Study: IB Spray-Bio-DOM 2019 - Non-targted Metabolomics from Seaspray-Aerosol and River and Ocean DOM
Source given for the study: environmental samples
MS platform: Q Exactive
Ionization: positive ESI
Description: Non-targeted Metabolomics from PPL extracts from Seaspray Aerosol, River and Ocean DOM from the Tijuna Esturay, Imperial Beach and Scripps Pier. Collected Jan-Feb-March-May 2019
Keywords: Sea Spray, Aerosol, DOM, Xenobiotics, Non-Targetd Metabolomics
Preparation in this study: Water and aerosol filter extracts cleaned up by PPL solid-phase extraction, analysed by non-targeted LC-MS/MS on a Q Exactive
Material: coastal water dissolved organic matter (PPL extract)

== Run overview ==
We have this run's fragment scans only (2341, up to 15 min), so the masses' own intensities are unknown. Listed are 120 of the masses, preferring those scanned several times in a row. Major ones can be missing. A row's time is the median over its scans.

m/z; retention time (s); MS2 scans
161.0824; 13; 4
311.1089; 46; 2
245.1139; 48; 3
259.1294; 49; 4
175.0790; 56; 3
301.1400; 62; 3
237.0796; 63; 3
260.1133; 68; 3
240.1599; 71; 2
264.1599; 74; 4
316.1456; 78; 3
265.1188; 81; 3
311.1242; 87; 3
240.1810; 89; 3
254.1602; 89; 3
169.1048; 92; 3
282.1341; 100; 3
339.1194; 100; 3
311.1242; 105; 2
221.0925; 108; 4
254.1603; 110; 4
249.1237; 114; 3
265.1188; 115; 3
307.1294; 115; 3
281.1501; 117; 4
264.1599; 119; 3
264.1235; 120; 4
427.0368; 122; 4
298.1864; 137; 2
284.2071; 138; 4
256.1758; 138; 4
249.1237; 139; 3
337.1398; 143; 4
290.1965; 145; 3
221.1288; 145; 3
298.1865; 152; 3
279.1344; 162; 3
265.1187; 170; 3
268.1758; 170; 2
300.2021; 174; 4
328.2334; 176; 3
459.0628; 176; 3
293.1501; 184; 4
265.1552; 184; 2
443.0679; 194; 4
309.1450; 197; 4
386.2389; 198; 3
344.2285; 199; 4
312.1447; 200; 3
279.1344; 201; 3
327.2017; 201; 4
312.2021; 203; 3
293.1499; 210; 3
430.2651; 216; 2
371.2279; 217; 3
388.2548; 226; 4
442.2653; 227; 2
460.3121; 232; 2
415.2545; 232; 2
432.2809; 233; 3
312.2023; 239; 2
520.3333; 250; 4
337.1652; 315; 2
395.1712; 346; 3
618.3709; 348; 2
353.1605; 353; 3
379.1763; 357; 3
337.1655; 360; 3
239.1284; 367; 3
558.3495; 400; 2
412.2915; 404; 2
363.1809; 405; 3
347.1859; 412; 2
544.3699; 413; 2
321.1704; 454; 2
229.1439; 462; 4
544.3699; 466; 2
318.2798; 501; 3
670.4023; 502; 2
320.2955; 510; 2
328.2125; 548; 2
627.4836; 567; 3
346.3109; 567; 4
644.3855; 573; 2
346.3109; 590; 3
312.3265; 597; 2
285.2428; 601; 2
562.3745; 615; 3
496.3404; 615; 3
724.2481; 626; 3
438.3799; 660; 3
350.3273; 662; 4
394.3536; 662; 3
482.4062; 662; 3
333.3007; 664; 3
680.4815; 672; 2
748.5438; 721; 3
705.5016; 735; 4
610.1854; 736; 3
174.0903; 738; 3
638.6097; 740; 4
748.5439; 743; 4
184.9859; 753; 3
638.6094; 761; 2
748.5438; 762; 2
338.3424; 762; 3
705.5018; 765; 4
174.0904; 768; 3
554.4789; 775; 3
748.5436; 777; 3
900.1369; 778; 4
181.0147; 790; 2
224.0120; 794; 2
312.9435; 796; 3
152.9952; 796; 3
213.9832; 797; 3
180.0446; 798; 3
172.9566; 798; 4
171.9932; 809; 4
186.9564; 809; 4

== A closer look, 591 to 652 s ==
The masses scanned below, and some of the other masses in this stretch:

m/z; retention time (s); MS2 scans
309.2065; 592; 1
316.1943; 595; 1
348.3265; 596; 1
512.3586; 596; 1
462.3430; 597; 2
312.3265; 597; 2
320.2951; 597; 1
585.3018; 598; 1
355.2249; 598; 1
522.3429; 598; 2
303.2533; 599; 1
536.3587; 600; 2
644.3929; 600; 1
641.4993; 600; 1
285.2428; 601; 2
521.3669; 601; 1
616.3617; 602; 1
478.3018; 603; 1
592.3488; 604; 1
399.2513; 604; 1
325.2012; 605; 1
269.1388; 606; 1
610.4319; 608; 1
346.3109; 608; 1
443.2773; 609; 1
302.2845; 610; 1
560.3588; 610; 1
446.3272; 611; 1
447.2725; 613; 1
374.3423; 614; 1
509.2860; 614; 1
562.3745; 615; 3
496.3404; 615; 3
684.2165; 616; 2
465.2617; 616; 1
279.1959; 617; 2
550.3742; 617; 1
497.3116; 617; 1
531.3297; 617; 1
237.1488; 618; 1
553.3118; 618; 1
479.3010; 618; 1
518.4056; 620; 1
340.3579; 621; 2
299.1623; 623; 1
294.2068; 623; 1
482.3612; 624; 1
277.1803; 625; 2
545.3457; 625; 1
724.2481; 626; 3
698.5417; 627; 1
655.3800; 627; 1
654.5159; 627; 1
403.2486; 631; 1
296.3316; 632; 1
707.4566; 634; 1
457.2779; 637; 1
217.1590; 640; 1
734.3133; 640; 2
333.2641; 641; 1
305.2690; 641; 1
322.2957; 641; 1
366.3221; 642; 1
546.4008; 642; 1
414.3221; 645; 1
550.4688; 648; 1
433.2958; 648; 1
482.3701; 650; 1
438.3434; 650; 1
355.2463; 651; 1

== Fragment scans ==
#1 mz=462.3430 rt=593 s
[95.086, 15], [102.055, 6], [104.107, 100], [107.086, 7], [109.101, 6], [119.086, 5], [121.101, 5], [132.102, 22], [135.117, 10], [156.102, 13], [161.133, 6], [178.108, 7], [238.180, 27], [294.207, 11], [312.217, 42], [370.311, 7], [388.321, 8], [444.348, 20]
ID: Formula candidates: C24H48NO7+ 0.26. Low-mass fragments fit 161.133 C12H17+, 156.102 C8H14NO2+, 135.117 C10H15+, 132.102 C6H14NO2+, 121.101 C9H13+, 119.086 C9H11+, 109.101 C8H13+, 107.086 C8H11+, 104.107 C5H14NO+, 102.055 C4H8NO2+, 95.086 C7H11+. Commonly read as 104.107 (choline), though other structures fit.

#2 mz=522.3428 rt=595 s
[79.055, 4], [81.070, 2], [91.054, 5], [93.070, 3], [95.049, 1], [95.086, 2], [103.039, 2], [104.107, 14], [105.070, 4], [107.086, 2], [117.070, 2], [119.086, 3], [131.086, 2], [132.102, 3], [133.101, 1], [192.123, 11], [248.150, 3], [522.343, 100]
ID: C29H48NO7+; most likely C29H47NO7 as [M+H]+. No structure assigned. (p = 0.75).
Peak assignments:
  522.343: precursor
  248.150: C11H22NO5+
  192.123: C8H18NO4+
  133.101: C10H13+
  132.102: C6H14NO2+
  131.086: C10H11+
  119.086: C9H11+
  117.070: C9H9+
  107.086: C8H11+
  105.070: C8H9+
  104.107: C5H14NO+
  103.039: C4H7O3+
  95.086: C7H11+
  95.049: C6H7O+
  93.070: C7H9+
  91.054: C7H7+
  81.070: C6H9+
  79.055: C6H7+

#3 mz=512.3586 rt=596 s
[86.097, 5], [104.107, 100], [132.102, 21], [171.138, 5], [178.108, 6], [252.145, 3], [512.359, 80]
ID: [M+H]+ of C28H49NO7; a weak lead is LDGCC 18:3, CCC=CCC=CCC=CCCCCCCCC(=O)OCC(O)COC(OCC[N+](C)(C)C)C(=O)[O-] or something close to it. (p = 0.68). Likely class: Fatty Acyls. This scan alone may not settle the call.
Peak assignments:
  512.359: precursor
  178.108: C7H16NO4+
  171.138: C10H19O2+
  132.102: C6H14NO2+
  104.107: C5H14NO+
  86.097: C5H12N+

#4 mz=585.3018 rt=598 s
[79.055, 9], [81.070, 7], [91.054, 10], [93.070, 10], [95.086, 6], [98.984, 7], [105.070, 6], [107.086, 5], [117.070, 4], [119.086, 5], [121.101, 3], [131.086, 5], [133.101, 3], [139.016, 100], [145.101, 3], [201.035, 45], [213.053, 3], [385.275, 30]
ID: Low-mass fragments fit 131.086 C10H11+, 105.070 C8H9+, 95.086 C7H11+, 93.070 C7H9+, 91.054 C7H7+, 81.070 C6H9+, 79.055 C6H7+.

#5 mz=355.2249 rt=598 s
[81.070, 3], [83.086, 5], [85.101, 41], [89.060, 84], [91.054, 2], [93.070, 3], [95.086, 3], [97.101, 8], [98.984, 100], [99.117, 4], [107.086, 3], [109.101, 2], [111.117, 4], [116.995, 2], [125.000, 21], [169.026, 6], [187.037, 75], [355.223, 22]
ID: [M+H]+ of C16H35O6P; a weak lead is 2-(2-dodecoxyethoxy)ethyl dihydrogen phosphate, CCCCCCCCCCCCOCCOCCOP(=O)(O)O or something close to it. (p = 0.51). Likely class: Organic phosphoric acids and derivatives.
Peak assignments:
  355.223: precursor
  187.037: C4H12O6P+
  169.026: C4H10O5P+
  125.000: C2H6O4P+
  98.984: H4O4P+
  97.101: C7H13+
  89.060: C4H9O2+
  85.101: C6H13+
  83.086: C6H11+
Ranked candidates for C16H35O6P [M+H]+:
  27% 2-(2-dodecoxyethoxy)ethyl dihydrogen phosphate, CCCCCCCCCCCCOCCOCCOP(=O)(O)O
  73% none of these

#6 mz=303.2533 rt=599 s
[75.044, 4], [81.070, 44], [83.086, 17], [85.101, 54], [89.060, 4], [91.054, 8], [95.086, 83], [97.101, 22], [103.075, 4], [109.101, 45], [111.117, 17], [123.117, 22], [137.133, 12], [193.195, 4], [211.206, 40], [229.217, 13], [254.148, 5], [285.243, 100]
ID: [M+H]+ of C17H34O4. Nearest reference: MG 14:0; the fit is partial.
Peak assignments:
  285.243: C17H33O3+
  229.217: C14H29O2+
  211.206: C14H27O+
  193.195: C14H25+
  137.133: C10H17+
  123.117: C9H15+
  111.117: C8H15+
  109.101: C8H13+
  103.075: C5H11O2+
  97.101: C7H13+
  95.086: C7H11+
  85.101: C6H13+
  83.086: C6H11+
  81.070: C6H9+
  75.044: C3H7O2+

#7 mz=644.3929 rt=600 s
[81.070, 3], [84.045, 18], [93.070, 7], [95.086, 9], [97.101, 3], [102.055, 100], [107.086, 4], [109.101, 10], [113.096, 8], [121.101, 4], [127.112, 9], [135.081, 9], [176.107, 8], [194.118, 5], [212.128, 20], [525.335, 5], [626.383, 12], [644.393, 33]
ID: Formula candidates: C33H59NO9P+ 0.62; C35H54N3O8+ 0.28. If right, neutral C33H58NO9P, [M+H]+. Assuming C33H59NO9P+: fragment formulas: 626.383 C33H57NO8P+, 525.335 C29H50O6P+, 212.128 C11H18NO3+, 194.118 C11H16NO2+, 176.107 C11H14NO+, 135.081 C9H11O+, 127.112 C8H15O+, 113.096 C7H13O+, 109.101 C8H13+, 102.055 C4H8NO2+, 95.086 C7H11+, 93.070 C7H9+, 84.045 C4H6NO+. Precursor loses H2O to 626.383.

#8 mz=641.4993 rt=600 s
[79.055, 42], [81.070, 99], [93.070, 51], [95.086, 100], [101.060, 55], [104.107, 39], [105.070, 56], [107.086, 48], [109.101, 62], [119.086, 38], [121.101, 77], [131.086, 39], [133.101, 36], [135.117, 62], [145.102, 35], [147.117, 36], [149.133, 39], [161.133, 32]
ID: C37H69O8+; most likely C37H68O8 as [M+H]+. No structure assigned. (p = 0.89).
Peak assignments:
  161.133: C12H17+
  149.133: C11H17+
  147.117: C11H15+
  145.102: C11H13+
  135.117: C10H15+
  133.101: C10H13+
  131.086: C10H11+
  121.101: C9H13+
  119.086: C9H11+
  109.101: C8H13+
  107.086: C8H11+
  105.070: C8H9+
  101.060: C5H9O2+
  95.086: C7H11+
  93.070: C7H9+
  81.070: C6H9+
  79.055: C6H7+

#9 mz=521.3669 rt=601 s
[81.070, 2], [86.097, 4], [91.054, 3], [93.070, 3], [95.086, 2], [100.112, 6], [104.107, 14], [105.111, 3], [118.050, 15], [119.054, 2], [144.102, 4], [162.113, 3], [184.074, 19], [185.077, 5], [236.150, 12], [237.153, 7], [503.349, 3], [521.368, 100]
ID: Low-mass fragments fit 162.113 C7H16NO3+, 144.102 C7H14NO2+, 118.050 C4H8NO3+, 104.107 C5H14NO+, 100.112 C6H14N+, 95.086 C7H11+, 93.070 C7H9+, 91.054 C7H7+, 86.097 C5H12N+, 81.070 C6H9+. Commonly read as 104.107 (choline), though other structures fit.

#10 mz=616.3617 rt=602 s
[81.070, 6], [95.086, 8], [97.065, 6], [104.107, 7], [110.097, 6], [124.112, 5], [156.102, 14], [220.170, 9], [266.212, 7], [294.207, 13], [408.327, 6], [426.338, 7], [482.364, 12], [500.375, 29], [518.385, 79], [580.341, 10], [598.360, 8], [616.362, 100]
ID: Formula candidates: C33H55KNO7+ 0.13. Precursor loses 2 H2O to 580.341, H3PO4 to 518.385. Low-mass fragments fit 156.102 C8H14NO2+, 124.112 C8H14N+, 110.097 C7H12N+, 104.107 C5H14NO+, 97.065 C6H9O+, 95.086 C7H11+, 81.070 C6H9+.

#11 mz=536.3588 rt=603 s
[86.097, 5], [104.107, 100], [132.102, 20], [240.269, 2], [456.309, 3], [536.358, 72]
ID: [M+H]+ of C30H49NO7; a weak lead is LDGCC 20:5, CCC=CCC=CCC=CCC=CCC=CCCCC(=O)OCC(O)COC(OCC[N+](C)(C)C)C(=O)[O-] or something close to it. This scan alone may not settle the call. (p = 0.62).
Peak assignments:
  536.358: precursor
  132.102: C6H14NO2+
  104.107: C5H14NO+
  86.097: C5H12N+
Ranked candidates for C30H49NO7 [M+H]+:
  17% LDGCC 20:5, CCC=CCC=CCC=CCC=CCC=CCCCC(=O)OCC(O)COC(OCC[N+](C)(C)C)C(=O)[O-]
  83% none of these

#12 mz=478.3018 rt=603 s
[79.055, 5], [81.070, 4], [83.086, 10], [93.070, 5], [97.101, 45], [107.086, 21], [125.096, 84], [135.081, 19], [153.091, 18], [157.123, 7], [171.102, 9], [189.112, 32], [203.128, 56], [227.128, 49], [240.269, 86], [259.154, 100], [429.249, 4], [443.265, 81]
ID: The ion is C23H44NO9+. (p = 1.00).
Peak assignments:
  443.265: C23H39O8+
  259.154: C13H23O5+
  240.269: C16H34N+
  227.128: C12H19O4+
  203.128: C10H19O4+
  189.112: C9H17O4+
  171.102: C9H15O3+
  157.123: C9H17O2+
  153.091: C9H13O2+
  135.081: C9H11O+
  125.096: C8H13O+
  107.086: C8H11+
  97.101: C7H13+
  93.070: C7H9+
  83.086: C6H11+
  81.070: C6H9+
  79.055: C6H7+

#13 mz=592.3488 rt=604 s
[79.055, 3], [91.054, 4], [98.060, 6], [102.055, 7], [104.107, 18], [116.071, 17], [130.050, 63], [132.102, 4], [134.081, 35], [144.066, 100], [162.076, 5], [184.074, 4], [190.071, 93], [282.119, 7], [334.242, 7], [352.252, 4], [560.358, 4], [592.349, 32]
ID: Formula candidates: C32H50NO9+ 0.86. Assuming C32H50NO9+: peaks explained: 282.119 C10H20NO8+, 190.071 C7H12NO5+, 162.076 C6H12NO4+, 91.054 C7H7+.

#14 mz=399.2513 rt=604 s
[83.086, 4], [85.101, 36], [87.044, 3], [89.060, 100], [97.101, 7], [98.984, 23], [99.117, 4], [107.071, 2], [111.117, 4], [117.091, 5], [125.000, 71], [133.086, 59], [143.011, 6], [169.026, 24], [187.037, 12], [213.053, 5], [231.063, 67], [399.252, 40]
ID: [M+H]+ of C18H39O7P; a weak lead is 2-[2-(2-dodecoxyethoxy)ethoxy]ethyl dihydrogen phosphate, CCCCCCCCCCCCOCCOCCOCCOP(=O)(O)O or something close to it. (p = 0.50). Likely class: Organic phosphoric acids and derivatives.
Peak assignments:
  399.252: precursor
  231.063: C6H16O7P+
  213.053: C6H14O6P+
  187.037: C4H12O6P+
  169.026: C4H10O5P+
  143.011: C2H8O5P+
  133.086: C6H13O3+
  125.000: C2H6O4P+
  117.091: C6H13O2+
  111.117: C8H15+
  99.117: C7H15+
  98.984: H4O4P+
  97.101: C7H13+
  89.060: C4H9O2+
  85.101: C6H13+
  83.086: C6H11+
Ranked candidates for C18H39O7P [M+H]+:
  39% 2-[2-(2-dodecoxyethoxy)ethoxy]ethyl dihydrogen phosphate, CCCCCCCCCCCCOCCOCCOCCOP(=O)(O)O
  61% none of these

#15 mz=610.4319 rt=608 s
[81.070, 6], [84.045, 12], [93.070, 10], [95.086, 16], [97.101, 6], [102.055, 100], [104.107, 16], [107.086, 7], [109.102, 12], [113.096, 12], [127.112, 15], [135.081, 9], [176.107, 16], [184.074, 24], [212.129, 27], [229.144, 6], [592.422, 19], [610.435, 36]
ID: Ion formula probably C34H60NO8+. (p = 0.79).
Peak assignments:
  610.435: precursor
  592.422: C34H58NO7+
  229.144: C12H21O4+
  212.129: C11H18NO3+
  176.107: C11H14NO+
  135.081: C9H11O+
  127.112: C8H15O+
  113.096: C7H13O+
  109.102: C8H13+
  107.086: C8H11+
  104.107: C5H14NO+
  102.055: C4H8NO2+
  97.101: C7H13+
  95.086: C7H11+
  93.070: C7H9+
  84.045: C4H6NO+
  81.070: C6H9+

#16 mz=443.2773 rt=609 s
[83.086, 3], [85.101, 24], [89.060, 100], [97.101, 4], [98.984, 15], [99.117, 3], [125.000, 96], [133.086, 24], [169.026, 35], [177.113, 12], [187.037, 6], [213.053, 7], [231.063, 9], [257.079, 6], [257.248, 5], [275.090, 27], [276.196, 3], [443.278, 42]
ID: [M+H]+ of C20H43O8P; a weak lead is CCCCCCCCCCCCOCCOCCOCCOCCOP(=O)(O)O or something close to it. (p = 0.65). Likely class: Organic phosphoric acids and derivatives.
Peak assignments:
  443.278: precursor
  275.090: C8H20O8P+
  257.248: C16H33O2+
  257.079: C8H18O7P+
  231.063: C6H16O7P+
  213.053: C6H14O6P+
  187.037: C4H12O6P+
  177.113: C8H17O4+
  169.026: C4H10O5P+
  133.086: C6H13O3+
  125.000: C2H6O4P+
  98.984: H4O4P+
  97.101: C7H13+
  89.060: C4H9O2+
  85.101: C6H13+

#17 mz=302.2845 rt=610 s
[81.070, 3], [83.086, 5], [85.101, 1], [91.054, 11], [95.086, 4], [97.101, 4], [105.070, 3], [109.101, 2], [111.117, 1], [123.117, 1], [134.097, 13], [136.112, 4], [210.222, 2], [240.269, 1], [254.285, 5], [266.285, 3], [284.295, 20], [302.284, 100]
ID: C21H36N+; most likely C21H36N as [M]+. No structure assigned. (p = 0.88).
Peak assignments:
  302.284: precursor
  210.222: C14H28N+
  136.112: C9H14N+
  134.097: C9H12N+
  111.117: C8H15+
  109.101: C8H13+
  105.070: C8H9+
  97.101: C7H13+
  95.086: C7H11+
  91.054: C7H7+
  83.086: C6H11+
  81.070: C6H9+
Ranked candidates for C21H36N [M]+:
  21% CCCCCCCCCC=CC[N+](C)(C)Cc1ccccc1 (in silico)
  79% none of these

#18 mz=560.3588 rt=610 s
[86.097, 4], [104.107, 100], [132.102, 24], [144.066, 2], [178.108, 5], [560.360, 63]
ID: Level 4: C32H50NO7+.
Peak assignments:
  560.360: precursor
  178.108: C7H16NO4+
  132.102: C6H14NO2+
  104.107: C5H14NO+
  86.097: C5H12N+

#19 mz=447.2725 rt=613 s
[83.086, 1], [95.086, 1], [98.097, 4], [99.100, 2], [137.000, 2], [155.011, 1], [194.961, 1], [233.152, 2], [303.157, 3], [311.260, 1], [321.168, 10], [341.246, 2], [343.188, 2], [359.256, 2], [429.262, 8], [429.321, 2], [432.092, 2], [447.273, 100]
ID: C24H40NaO6+; most likely C24H40O6 as [M+Na]+. No structure assigned. (p = 0.95).
Peak assignments:
  447.273: precursor
  429.262: C24H38NaO5+
  359.256: C21H36NaO3+
  343.188: C19H28NaO4+
  341.246: C21H34NaO2+
  321.168: C16H26NaO5+
  303.157: C16H24NaO4+
  233.152: C13H22NaO2+
  95.086: C7H11+
  83.086: C6H11+

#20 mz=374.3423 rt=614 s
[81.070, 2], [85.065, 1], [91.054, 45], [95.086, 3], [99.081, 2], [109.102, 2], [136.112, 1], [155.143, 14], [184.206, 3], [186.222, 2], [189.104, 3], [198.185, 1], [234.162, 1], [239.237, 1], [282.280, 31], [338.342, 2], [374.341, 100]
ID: C25H44NO+; most likely C25H44NO as [M]+. No structure assigned. (p = 0.70).
Peak assignments:
  374.341: precursor
  282.280: C18H36NO+
  186.222: C12H28N+
  184.206: C12H26N+
  155.143: C10H19O+
  95.086: C7H11+
  91.054: C7H7+
  81.070: C6H9+
Ranked candidates:
  22% benzyl-hexadecanoyl-dimethylazanium, CCCCCCCCCCCCCCCC(=O)[N+](C)(C)Cc1ccccc1 as [M]+
  7% n-benzyloctadecanamide, CCCCCCCCCCCCCCCCCC(=O)NCc1ccccc1 as [M+H]+
  71% none of these

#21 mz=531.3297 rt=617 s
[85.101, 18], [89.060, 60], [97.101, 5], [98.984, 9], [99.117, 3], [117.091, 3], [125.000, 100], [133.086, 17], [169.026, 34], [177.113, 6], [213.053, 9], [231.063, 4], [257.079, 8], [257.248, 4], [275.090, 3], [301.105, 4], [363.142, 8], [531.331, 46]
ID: C24H52O10P+; most likely C24H51O10P as [M+H]+. No structure assigned. (p = 0.95). Likely class: Organic phosphoric acids and derivatives.
Peak assignments:
  531.331: precursor
  363.142: C12H28O10P+
  301.105: C10H22O8P+
  257.079: C8H18O7P+
  213.053: C6H14O6P+
  177.113: C8H17O4+
  169.026: C4H10O5P+
  133.086: C6H13O3+
  125.000: C2H6O4P+
  98.984: H4O4P+
  97.101: C7H13+
  89.060: C4H9O2+
  85.101: C6H13+
Ranked candidates for C24H51O10P [M+H]+:
  21% CCCCCCCCCCCCOCCOCCOCCOCCOCCOCCOP(=O)(O)O (in silico)
  79% none of these

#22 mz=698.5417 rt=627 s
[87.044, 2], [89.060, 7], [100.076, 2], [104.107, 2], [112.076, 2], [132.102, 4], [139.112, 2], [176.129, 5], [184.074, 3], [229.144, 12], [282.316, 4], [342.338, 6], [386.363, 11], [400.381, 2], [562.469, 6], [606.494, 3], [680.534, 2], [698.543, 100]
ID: Formula candidates: C36H76NO11+ 0.47. Low-mass fragments fit 139.112 C9H15O+, 132.102 C6H14NO2+, 112.076 C6H10NO+, 104.107 C5H14NO+, 100.076 C5H10NO+, 89.060 C4H9O2+, 87.044 C4H7O2+. Commonly read as 104.107 (choline), 89.060 (polyethylene glycol unit), though other structures fit.

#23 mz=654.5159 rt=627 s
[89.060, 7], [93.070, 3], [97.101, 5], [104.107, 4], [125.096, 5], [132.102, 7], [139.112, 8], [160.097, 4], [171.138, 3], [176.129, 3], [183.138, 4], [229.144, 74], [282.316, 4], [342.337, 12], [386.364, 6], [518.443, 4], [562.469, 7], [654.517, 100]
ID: Formula candidates: C34H72NO10+ 0.67. Assuming C34H72NO10+: fragment formulas: 562.469 C31H64NO7+, 518.443 C29H60NO6+, 386.364 C23H48NO3+, 342.337 C21H44NO2+, 282.316 C19H40N+, 229.144 C12H21O4+, 183.138 C11H19O2+, 171.138 C10H19O2+, 160.097 C7H14NO3+, 139.112 C9H15O+, 132.102 C6H14NO2+, 125.096 C8H13O+, 104.107 C5H14NO+, 97.101 C7H13+.

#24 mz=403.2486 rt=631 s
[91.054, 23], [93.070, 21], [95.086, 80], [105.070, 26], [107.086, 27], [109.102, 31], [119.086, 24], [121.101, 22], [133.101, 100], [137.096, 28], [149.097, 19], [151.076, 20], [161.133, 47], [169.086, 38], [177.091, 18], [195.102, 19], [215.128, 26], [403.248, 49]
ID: The ion is C24H35O5+. (p = 1.00).
Peak assignments:
  403.248: precursor
  215.128: C11H19O4+
  195.102: C11H15O3+
  177.091: C11H13O2+
  169.086: C9H13O3+
  161.133: C12H17+
  151.076: C9H11O2+
  149.097: C10H13O+
  137.096: C9H13O+
  133.101: C10H13+
  121.101: C9H13+
  119.086: C9H11+
  109.102: C8H13+
  107.086: C8H11+
  105.070: C8H9+
  95.086: C7H11+
  93.070: C7H9+
  91.054: C7H7+

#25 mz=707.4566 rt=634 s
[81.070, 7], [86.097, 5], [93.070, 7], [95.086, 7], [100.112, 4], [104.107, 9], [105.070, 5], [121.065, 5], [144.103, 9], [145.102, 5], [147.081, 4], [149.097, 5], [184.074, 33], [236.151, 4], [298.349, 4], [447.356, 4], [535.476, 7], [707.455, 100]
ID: Low-mass fragments fit 149.097 C10H13O+, 144.103 C7H14NO2+, 121.065 C8H9O+, 105.070 C8H9+, 104.107 C5H14NO+, 100.112 C6H14N+, 95.086 C7H11+, 93.070 C7H9+, 86.097 C5H12N+, 81.070 C6H9+. Commonly read as 104.107 (choline), though other structures fit.

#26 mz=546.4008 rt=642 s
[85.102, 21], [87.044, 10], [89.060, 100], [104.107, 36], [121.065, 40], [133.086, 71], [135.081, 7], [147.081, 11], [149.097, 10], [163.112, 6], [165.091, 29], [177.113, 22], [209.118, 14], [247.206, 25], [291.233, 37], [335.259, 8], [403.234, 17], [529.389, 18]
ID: The ion is C29H56NO8+. (p = 1.00). Likely class: Benzene and substituted derivatives.
Peak assignments:
  403.234: C20H35O8+
  291.233: C19H31O2+
  247.206: C17H27O+
  209.118: C12H17O3+
  165.091: C10H13O2+
  163.112: C11H15O+
  149.097: C10H13O+
  147.081: C10H11O+
  135.081: C9H11O+
  121.065: C8H9O+
  87.044: C4H7O2+
  85.102: C6H13+

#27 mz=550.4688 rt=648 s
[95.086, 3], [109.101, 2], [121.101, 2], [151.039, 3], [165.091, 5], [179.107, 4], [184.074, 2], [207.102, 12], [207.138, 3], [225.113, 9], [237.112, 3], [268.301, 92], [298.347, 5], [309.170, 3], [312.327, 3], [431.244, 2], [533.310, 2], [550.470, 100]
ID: Formula candidates: C30H64NO7+ 0.82. Assuming C30H64NO7+: peaks explained: 298.347 C20H44N+, 268.301 C18H38N+, 225.113 C12H17O4+, 207.102 C12H15O3+, 165.091 C10H13O2+.

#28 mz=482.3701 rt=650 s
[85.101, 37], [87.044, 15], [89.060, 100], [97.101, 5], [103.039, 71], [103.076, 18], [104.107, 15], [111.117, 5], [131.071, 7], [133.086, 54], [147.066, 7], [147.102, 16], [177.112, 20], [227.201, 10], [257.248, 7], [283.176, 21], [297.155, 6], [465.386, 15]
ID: C24H52NO8+; most likely C24H48O8 as [M+NH4]+. No structure assigned. (p = 0.81).
Peak assignments:
  297.155: C12H25O8+
  283.176: C12H27O7+
  257.248: C16H33O2+
  227.201: C14H27O2+
  177.112: C8H17O4+
  147.102: C7H15O3+
  147.066: C6H11O4+
  133.086: C6H13O3+
  131.071: C6H11O3+
  111.117: C8H15+
  103.076: C5H11O2+
  103.039: C4H7O3+
  97.101: C7H13+
  89.060: C4H9O2+
  87.044: C4H7O2+
  85.101: C6H13+
Ranked candidates for C24H48O8 [M+NH4]+:
  24% 3,6,9,12,15,18-Hexaoxatriacontanoic acid, CCCCCCCCCCCCOCCOCCOCCOCCOCCOCC(=O)O
  76% none of these

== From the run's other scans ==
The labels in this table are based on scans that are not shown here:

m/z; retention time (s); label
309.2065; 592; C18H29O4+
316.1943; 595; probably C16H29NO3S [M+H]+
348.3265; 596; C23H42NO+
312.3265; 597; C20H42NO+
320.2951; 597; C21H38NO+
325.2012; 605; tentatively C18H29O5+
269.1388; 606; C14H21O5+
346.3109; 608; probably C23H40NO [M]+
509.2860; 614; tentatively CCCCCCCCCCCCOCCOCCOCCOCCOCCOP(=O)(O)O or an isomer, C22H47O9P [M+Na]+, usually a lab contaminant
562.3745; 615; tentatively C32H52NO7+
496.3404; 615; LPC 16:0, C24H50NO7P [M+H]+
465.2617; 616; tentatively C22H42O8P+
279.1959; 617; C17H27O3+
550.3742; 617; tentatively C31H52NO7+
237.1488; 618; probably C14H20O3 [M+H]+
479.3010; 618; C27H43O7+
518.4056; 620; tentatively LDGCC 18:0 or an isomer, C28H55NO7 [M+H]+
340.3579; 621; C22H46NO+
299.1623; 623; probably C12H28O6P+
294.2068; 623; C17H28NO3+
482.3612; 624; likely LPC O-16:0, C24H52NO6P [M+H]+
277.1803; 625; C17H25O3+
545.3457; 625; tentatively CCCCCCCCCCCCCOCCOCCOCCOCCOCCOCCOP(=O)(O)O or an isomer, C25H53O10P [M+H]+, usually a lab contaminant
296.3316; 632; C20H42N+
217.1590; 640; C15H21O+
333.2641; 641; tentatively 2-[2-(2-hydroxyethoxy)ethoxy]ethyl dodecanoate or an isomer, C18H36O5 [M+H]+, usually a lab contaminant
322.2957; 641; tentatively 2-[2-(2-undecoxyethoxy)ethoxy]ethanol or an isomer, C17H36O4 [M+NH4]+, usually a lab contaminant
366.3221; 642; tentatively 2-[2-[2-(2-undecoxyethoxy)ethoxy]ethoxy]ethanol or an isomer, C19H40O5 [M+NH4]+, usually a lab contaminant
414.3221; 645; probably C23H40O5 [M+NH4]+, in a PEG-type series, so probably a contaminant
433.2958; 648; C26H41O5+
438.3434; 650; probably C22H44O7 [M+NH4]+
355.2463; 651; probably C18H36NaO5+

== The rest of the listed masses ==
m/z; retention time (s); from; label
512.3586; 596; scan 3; tentatively LDGCC 18:3 or an isomer, C28H49NO7 [M+H]+
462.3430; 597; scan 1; unknown
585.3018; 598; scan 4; unknown
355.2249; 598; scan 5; tentatively 2-(2-dodecoxyethoxy)ethyl dihydrogen phosphate or an isomer, C16H35O6P [M+H]+, usually a lab contaminant
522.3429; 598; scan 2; probably C29H47NO7 [M+H]+
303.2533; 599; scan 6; tentatively MG 14:0 or an isomer, C17H34O4 [M+H]+
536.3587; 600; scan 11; tentatively LDGCC 20:5 or an isomer, C30H49NO7 [M+H]+
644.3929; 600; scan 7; unknown
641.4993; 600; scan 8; probably C37H68O8 [M+H]+
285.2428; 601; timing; probably [M+H-H2O]+ of the molecule that gives 303.2533 (tentatively MG 14:0 or an isomer)
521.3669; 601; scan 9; unknown
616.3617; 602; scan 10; unknown
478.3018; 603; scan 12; C23H44NO9+
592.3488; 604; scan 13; unknown
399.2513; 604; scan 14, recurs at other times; tentatively 2-[2-(2-dodecoxyethoxy)ethoxy]ethyl dihydrogen phosphate or an isomer, C18H39O7P [M+H]+, usually a lab contaminant (perhaps background, or a peak's tail)
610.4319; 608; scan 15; tentatively C34H60NO8+
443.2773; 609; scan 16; tentatively CCCCCCCCCCCCOCCOCCOCCOCCOP(=O)(O)O or an isomer, C20H43O8P [M+H]+, usually a lab contaminant
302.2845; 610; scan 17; probably C21H36N [M]+
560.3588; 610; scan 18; C32H50NO7+
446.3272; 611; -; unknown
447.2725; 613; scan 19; probably C24H40O6 [M+Na]+
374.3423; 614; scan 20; probably C25H44NO [M]+
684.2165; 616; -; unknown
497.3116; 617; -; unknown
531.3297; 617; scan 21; probably C24H51O10P [M+H]+
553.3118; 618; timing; probably [M+Na]+ of the molecule that gives 531.3297 (C24H51O10P)
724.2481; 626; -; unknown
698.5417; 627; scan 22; unknown
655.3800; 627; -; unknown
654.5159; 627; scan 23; unknown
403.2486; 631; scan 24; C24H35O5+
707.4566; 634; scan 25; unknown
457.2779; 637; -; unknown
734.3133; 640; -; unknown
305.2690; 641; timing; probably [M+H]+ of the molecule that gives 322.2957 (tentatively 2-[2-(2-undecoxyethoxy)ethoxy]ethanol or an isomer), usually a lab contaminant
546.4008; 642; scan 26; C29H56NO8+, in a PEG-type series, so probably a contaminant
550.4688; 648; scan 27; unknown
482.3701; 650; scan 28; probably C24H48O8 [M+NH4]+

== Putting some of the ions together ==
- At 599 s, 2 masses probably come from one molecule, tentatively MG 14:0 or an isomer (C17H34O4): 303.2533 [M+H]+ and 285.2428 [M+H-H2O]+.
- At 617 s, 2 masses probably come from one molecule, C24H51O10P: 531.3297 [M+H]+ and 553.3118 [M+Na]+.
- At 641 s, 2 masses probably come from one molecule, tentatively 2-[2-(2-undecoxyethoxy)ethoxy]ethanol or an isomer (C17H36O4), usually a lab contaminant: 322.2957 [M+NH4]+ and 305.2690 [M+H]+.